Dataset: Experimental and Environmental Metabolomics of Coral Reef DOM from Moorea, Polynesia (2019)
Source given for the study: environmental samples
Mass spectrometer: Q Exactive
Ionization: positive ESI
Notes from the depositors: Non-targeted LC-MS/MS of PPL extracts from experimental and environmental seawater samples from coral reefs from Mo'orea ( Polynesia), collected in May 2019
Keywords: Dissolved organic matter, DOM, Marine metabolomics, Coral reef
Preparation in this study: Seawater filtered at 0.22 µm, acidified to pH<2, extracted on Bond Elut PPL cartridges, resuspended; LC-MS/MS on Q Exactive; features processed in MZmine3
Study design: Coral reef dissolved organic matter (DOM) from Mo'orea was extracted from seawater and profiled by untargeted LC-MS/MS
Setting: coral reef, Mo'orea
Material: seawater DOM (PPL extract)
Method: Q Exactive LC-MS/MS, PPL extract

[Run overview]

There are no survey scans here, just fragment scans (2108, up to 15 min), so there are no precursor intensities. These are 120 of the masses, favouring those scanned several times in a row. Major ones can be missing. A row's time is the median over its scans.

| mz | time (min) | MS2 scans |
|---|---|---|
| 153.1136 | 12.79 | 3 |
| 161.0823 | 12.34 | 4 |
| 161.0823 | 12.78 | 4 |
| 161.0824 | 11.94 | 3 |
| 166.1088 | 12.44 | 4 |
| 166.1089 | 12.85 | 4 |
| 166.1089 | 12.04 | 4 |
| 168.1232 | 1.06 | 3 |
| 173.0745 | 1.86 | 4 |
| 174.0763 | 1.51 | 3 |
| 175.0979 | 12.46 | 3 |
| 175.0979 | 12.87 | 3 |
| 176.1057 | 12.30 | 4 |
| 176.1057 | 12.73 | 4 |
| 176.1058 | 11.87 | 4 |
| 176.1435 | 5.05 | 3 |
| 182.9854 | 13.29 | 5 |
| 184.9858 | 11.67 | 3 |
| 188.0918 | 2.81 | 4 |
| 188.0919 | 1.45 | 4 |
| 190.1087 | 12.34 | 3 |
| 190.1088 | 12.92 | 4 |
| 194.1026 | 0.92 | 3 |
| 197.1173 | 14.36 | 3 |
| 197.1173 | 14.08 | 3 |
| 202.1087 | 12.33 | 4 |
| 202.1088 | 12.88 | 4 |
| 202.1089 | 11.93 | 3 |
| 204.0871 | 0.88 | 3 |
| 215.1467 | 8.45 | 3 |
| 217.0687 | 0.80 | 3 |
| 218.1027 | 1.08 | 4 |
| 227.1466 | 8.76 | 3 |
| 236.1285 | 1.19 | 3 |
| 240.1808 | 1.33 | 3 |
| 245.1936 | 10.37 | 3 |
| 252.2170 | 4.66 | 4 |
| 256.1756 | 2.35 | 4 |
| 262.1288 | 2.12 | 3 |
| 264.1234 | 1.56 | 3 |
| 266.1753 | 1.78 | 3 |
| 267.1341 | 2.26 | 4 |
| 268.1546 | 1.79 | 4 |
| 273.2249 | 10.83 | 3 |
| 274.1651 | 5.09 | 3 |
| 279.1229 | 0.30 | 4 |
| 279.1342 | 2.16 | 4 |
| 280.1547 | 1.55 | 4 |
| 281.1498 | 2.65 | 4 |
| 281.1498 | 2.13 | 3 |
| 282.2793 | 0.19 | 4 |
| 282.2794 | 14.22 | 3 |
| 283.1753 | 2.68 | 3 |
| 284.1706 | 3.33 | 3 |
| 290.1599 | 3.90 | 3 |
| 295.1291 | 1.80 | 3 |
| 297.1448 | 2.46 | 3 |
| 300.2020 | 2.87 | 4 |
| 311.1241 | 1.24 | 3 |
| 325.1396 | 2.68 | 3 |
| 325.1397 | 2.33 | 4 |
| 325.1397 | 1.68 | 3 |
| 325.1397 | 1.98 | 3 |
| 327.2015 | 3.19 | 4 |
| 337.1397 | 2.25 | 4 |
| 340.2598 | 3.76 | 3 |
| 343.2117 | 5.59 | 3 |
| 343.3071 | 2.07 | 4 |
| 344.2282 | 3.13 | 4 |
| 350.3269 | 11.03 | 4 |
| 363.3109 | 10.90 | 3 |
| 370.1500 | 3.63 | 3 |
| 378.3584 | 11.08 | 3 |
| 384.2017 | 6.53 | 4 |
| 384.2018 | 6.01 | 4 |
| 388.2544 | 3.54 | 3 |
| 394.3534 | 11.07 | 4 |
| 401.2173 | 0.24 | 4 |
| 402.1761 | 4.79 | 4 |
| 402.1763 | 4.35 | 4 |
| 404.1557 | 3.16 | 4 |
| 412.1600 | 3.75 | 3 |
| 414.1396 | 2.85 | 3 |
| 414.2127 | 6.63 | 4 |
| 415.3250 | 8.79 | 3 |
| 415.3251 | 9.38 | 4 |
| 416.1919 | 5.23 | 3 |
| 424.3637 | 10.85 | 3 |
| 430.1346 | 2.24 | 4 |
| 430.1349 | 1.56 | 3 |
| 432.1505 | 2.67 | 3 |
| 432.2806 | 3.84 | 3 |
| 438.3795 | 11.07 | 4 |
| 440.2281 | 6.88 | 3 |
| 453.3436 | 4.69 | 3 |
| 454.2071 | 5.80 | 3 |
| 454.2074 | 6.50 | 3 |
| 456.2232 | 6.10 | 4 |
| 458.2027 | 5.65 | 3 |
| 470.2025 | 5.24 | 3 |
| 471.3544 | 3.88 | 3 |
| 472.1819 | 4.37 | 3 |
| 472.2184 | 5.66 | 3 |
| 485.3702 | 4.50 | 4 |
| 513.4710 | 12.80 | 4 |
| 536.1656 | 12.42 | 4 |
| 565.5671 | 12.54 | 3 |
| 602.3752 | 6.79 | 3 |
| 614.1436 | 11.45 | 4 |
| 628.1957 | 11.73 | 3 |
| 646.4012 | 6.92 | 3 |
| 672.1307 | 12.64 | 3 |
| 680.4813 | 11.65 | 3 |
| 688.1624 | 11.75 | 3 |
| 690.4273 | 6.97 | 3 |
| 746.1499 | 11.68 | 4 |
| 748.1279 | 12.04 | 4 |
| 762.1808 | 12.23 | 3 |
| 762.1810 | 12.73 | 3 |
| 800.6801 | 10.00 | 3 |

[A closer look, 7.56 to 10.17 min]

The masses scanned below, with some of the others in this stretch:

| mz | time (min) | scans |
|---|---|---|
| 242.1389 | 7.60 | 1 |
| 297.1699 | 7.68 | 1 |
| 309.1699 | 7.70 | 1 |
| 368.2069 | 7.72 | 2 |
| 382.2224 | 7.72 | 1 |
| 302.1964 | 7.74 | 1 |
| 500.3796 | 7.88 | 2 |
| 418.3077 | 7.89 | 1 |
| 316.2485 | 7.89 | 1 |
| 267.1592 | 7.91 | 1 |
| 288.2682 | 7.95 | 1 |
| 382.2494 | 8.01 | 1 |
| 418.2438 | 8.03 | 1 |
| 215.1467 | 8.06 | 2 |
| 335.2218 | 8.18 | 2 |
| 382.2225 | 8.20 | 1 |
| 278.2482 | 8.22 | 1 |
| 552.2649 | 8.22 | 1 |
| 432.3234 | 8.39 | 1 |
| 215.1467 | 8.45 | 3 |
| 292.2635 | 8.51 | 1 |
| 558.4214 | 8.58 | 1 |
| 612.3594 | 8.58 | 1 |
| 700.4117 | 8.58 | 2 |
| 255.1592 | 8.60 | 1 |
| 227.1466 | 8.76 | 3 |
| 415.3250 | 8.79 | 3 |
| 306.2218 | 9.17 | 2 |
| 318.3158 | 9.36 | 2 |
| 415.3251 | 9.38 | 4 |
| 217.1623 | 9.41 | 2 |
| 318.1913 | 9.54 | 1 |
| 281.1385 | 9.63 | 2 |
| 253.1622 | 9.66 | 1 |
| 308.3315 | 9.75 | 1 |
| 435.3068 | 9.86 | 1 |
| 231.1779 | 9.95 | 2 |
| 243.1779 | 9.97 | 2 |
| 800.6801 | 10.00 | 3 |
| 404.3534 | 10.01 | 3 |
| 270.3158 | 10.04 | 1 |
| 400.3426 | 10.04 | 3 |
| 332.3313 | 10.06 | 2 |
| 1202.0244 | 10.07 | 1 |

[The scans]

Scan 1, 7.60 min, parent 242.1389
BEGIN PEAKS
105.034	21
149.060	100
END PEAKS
Tentatively 2-(2-methoxyethoxy)ethyl benzoate, COCCOCCOC(=O)c1ccccc1 (C12H16O4, [M+NH4]+).
Possible structures for C12H16O4 [M+NH4]+ (probability):
  2-(2-methoxyethoxy)ethyl benzoate, COCCOCCOC(=O)c1ccccc1: 69%
  other: 31%
Peak assignments:
  105.034: C7H5O+
  149.060: C9H9O2+

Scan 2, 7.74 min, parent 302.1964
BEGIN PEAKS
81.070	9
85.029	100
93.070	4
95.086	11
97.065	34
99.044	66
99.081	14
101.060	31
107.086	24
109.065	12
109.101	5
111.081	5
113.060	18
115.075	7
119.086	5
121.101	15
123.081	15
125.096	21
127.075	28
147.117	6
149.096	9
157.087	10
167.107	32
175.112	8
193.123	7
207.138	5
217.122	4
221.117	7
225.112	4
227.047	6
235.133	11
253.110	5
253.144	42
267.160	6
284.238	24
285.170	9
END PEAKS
Level 3: CAR 8:1;O | C15H27NO5 | [M+H]+. Only the carbons, unsaturation and extra oxygens of the chain are known.
Peak assignments:
  81.070: C6H9+
  85.029: C4H5O2+
  93.070: C7H9+
  95.086: C7H11+
  97.065: C6H9O+
  99.044: C5H7O2+
  99.081: C6H11O+
  101.060: C5H9O2+
  107.086: C8H11+
  109.065: C7H9O+
  109.101: C8H13+
  111.081: C7H11O+
  113.060: C6H9O2+
  115.075: C6H11O2+
  119.086: C9H11+
  121.101: C9H13+
  123.081: C8H11O+
  125.096: C8H13O+
  127.075: C7H11O2+
  147.117: C11H15+
  149.096: C10H13O+
  157.087: C8H13O3+
  167.107: C10H15O2+
  175.112: C12H15O+
  193.123: C12H17O2+
  207.138: C13H19O2+
  217.122: C14H17O2+
  221.117: C13H17O3+
  225.112: C12H17O4+
  235.133: C14H19O3+
  253.144: C14H21O4+
  267.160: C15H23O4+ loss of H2O + NH3
  285.170: C15H25O5+ loss of NH3

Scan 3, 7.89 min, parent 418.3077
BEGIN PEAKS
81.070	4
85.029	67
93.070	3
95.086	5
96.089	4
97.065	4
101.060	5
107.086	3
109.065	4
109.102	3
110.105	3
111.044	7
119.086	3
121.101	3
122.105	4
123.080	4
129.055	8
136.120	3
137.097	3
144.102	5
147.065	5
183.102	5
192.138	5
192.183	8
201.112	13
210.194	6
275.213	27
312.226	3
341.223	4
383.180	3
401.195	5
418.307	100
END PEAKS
Small ions: 147.065 C6H11O4+, 144.102 C7H14NO2+, 129.055 C6H9O3+, 123.080 C8H11O+, 111.044 C6H7O2+, 109.102 C8H13+, 109.065 C7H9O+, 101.060 C5H9O2+, 97.065 C6H9O+, 95.086 C7H11+, 85.029 C4H5O2+, 81.070 C6H9+. Ranked ion formulas (unconfirmed): C22H45NO4P+, score 0.10. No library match.

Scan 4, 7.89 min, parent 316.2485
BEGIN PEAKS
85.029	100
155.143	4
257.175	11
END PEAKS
acylcarnitine; CAR 10:0; C17H33NO4; [M+H]+.
Peak assignments:
  85.029: C4H5O2+
  155.143: C10H19O+
  257.175: C14H25O4+ loss of C3H9N

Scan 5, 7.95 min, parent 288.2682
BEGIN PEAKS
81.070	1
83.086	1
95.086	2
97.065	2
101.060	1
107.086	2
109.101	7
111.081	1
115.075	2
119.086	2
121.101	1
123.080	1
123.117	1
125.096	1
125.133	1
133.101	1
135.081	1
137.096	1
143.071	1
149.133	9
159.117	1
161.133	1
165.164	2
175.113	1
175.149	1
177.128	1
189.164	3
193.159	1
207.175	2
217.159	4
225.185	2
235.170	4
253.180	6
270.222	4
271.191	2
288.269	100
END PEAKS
Best ion formula, uncertain: C20H34N+.
Peak assignments:
  81.070: C6H9+
  83.086: C6H11+
  95.086: C7H11+
  107.086: C8H11+
  109.101: C8H13+
  119.086: C9H11+
  121.101: C9H13+
  123.117: C9H15+
  125.133: C9H17+
  133.101: C10H13+
  149.133: C11H17+
  159.117: C12H15+
  161.133: C12H17+
  165.164: C12H21+
  175.149: C13H19+
  189.164: C14H21+ loss of C6H13N
  288.269: C20H34N+ (precursor)

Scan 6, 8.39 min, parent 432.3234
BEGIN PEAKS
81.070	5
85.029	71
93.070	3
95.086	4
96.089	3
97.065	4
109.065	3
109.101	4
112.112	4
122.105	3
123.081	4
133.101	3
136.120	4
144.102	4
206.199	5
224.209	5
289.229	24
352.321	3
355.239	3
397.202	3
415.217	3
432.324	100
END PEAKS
Small ions: 123.081 C8H11O+, 112.112 C7H14N+, 109.101 C8H13+, 97.065 C6H9O+, 95.086 C7H11+, 85.029 C4H5O2+, 81.070 C6H9+. Ranked ion formulas (unconfirmed): C25H42N3O3+, score 0.11. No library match.

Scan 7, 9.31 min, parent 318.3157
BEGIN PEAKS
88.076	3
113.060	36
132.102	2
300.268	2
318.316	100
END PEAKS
Small ions: 113.060 C6H9O2+, 88.076 C4H10NO+. Formula: undetermined. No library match.

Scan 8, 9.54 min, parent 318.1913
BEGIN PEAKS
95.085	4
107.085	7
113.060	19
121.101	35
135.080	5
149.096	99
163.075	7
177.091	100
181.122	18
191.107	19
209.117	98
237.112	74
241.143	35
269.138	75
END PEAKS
C15H28NO6+; most likely C15H24O6 as [M+NH4]+. No structure assigned.
Peak assignments:
  95.085: C7H11+
  107.085: C8H11+
  113.060: C6H9O2+
  121.101: C9H13+
  135.080: C9H11O+
  149.096: C10H13O+
  163.075: C10H11O2+
  181.122: C11H17O2+
  191.107: C12H15O2+
  209.117: C12H17O3+
  237.112: C13H17O4+
  241.143: C13H21O4+ loss of C2H7NO2
  269.138: C14H21O5+

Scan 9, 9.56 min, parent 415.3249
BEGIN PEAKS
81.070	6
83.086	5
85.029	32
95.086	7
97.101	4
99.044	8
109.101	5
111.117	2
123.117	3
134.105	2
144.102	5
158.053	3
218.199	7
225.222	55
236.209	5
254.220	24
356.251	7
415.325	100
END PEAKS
Precursor loses C3H9N to 356.251. Small ions: 144.102 C7H14NO2+, 109.101 C8H13+, 99.044 C5H7O2+, 97.101 C7H13+, 95.086 C7H11+, 85.029 C4H5O2+, 83.086 C6H11+, 81.070 C6H9+. Formula: undetermined. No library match.

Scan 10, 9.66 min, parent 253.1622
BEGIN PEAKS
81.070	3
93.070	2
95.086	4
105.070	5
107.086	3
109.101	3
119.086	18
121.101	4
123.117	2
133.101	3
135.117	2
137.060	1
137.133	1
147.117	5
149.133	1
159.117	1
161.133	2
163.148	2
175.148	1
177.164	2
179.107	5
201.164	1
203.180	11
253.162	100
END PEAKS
Best ion formula, uncertain: C15H25OS+.
Peak assignments:
  81.070: C6H9+
  93.070: C7H9+
  95.086: C7H11+
  105.070: C8H9+
  107.086: C8H11+
  109.101: C8H13+
  119.086: C9H11+
  121.101: C9H13+
  123.117: C9H15+
  133.101: C10H13+
  135.117: C10H15+
  137.133: C10H17+
  147.117: C11H15+
  149.133: C11H17+
  159.117: C12H15+
  161.133: C12H17+ loss of C3H8OS
  163.148: C12H19+ loss of C3H6OS
  175.148: C13H19+ loss of C2H6OS
  177.164: C13H21+ loss of C2H4OS
  201.164: C15H21+
  203.180: C15H23+ loss of H2OS
  253.162: C15H25OS+ (precursor)

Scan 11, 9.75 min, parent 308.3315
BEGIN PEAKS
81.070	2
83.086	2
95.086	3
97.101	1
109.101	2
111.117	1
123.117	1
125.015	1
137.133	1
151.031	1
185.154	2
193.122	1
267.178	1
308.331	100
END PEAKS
Composition C21H42N+; not identified further.
Peak assignments:
  81.070: C6H9+
  83.086: C6H11+
  95.086: C7H11+
  97.101: C7H13+
  109.101: C8H13+
  111.117: C8H15+
  123.117: C9H15+
  137.133: C10H17+
  308.331: C21H42N+ (precursor)

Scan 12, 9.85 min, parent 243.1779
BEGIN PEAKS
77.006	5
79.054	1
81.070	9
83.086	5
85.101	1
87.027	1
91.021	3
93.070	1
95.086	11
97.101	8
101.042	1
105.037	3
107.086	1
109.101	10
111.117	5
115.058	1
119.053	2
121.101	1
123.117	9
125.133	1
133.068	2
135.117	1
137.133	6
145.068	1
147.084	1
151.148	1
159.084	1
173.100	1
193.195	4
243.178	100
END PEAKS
C14H27OS+; most likely C14H26OS as [M+H]+. No structure assigned.
Peak assignments:
  77.006: C2H5OS+
  79.054: C6H7+
  81.070: C6H9+
  83.086: C6H11+
  85.101: C6H13+
  87.027: C4H7S+
  91.021: C3H7OS+
  93.070: C7H9+
  95.086: C7H11+
  97.101: C7H13+
  101.042: C5H9S+
  105.037: C4H9OS+
  107.086: C8H11+
  109.101: C8H13+
  111.117: C8H15+
  115.058: C6H11S+
  119.053: C5H11OS+
  121.101: C9H13+
  123.117: C9H15+
  125.133: C9H17+
  133.068: C6H13OS+
  135.117: C10H15+
  137.133: C10H17+
  145.068: C7H13OS+ loss of C7H14
  147.084: C7H15OS+ loss of C7H12
  151.148: C11H19+ loss of C3H8OS
  159.084: C8H15OS+ loss of C6H12
  173.100: C9H17OS+ loss of C5H10
  193.195: C14H25+ loss of H2OS
  243.178: C14H27OS+ (precursor)

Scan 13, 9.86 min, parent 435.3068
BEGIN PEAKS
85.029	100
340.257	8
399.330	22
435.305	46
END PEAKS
A weak lead: CAR 14:1;O3, C21H39NO7, [M+NH4]+.
Peak assignments:
  85.029: C4H5O2+
  435.305: C21H43N2O7+ (precursor)

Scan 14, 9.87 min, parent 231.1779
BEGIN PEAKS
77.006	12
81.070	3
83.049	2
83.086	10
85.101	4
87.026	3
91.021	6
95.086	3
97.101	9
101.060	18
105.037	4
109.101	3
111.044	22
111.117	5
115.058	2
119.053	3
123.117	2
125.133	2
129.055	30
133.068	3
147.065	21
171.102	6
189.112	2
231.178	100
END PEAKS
Composition C13H27OS+; not identified further. This scan alone may not settle the call.

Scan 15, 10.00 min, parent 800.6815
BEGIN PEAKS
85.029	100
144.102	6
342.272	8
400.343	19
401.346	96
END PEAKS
Small ions: 144.102 C7H14NO2+, 85.029 C4H5O2+. Formula: undetermined. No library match.

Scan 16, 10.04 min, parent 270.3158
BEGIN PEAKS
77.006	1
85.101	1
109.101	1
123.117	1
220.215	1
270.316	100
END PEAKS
Composition C18H40N+; not identified further.

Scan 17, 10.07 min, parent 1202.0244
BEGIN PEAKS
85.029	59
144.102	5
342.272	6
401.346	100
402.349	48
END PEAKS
Small ions: 144.102 C7H14NO2+, 85.029 C4H5O2+. Formula: undetermined. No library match.

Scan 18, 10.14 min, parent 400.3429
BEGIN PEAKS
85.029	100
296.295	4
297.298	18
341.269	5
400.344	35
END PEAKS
Composition C23H46NO4+; not identified further.
Peak assignments:
  85.029: C4H5O2+
  296.295: C19H38NO+
  341.269: C20H37O4+ loss of C3H9N
  400.344: C23H46NO4+ (precursor)

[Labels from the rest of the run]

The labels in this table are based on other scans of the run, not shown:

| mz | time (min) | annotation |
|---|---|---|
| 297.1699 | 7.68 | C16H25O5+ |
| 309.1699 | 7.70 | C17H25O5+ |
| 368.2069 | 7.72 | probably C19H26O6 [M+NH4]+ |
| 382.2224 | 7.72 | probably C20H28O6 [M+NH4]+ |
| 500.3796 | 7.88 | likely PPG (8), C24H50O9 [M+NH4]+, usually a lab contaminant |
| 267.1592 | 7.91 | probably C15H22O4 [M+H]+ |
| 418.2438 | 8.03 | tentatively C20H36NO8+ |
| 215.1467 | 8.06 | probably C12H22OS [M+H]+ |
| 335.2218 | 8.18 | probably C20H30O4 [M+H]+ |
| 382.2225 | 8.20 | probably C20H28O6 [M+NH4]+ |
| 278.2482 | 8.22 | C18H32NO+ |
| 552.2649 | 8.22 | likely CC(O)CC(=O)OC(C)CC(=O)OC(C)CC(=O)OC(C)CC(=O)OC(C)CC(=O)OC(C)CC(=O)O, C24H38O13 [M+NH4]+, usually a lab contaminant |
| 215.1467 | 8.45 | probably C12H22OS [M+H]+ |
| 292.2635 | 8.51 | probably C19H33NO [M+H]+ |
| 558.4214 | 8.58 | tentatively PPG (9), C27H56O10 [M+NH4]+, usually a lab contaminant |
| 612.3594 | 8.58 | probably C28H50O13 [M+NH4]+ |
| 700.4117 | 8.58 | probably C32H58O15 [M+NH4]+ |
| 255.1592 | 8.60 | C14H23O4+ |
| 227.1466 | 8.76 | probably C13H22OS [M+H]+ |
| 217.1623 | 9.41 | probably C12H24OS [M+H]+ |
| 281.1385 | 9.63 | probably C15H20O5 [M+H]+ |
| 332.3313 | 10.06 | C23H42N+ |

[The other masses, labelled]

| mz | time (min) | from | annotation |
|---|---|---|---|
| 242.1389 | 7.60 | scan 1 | tentatively 2-(2-methoxyethoxy)ethyl benzoate, C12H16O4 [M+NH4]+, usually a lab contaminant |
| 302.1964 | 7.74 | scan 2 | CAR 8:1;O, C15H27NO5 [M+H]+ |
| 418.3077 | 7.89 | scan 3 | unlabelled |
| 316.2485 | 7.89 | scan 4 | CAR 10:0, C17H33NO4 [M+H]+ |
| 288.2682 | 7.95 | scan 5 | tentatively C20H34N+ |
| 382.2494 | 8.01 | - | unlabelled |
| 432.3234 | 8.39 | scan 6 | unlabelled |
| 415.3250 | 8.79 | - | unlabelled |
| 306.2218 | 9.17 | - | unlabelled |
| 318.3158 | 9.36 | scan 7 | unlabelled |
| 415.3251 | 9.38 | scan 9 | unlabelled |
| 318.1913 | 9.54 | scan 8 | probably C15H24O6 [M+NH4]+ |
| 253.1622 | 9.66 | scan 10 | tentatively C15H25OS+ |
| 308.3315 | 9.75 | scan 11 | C21H42N+ |
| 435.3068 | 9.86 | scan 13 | tentatively CAR 14:1;O3, C21H39NO7 [M+NH4]+ |
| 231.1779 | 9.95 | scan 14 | probably C13H27OS+ |
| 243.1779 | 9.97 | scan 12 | probably C14H26OS [M+H]+ |
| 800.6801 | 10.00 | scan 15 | unlabelled |
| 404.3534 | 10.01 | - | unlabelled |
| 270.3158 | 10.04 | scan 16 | probably C18H40N+ |
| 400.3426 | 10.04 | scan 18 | C23H46NO4+ |
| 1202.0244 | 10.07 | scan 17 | unlabelled |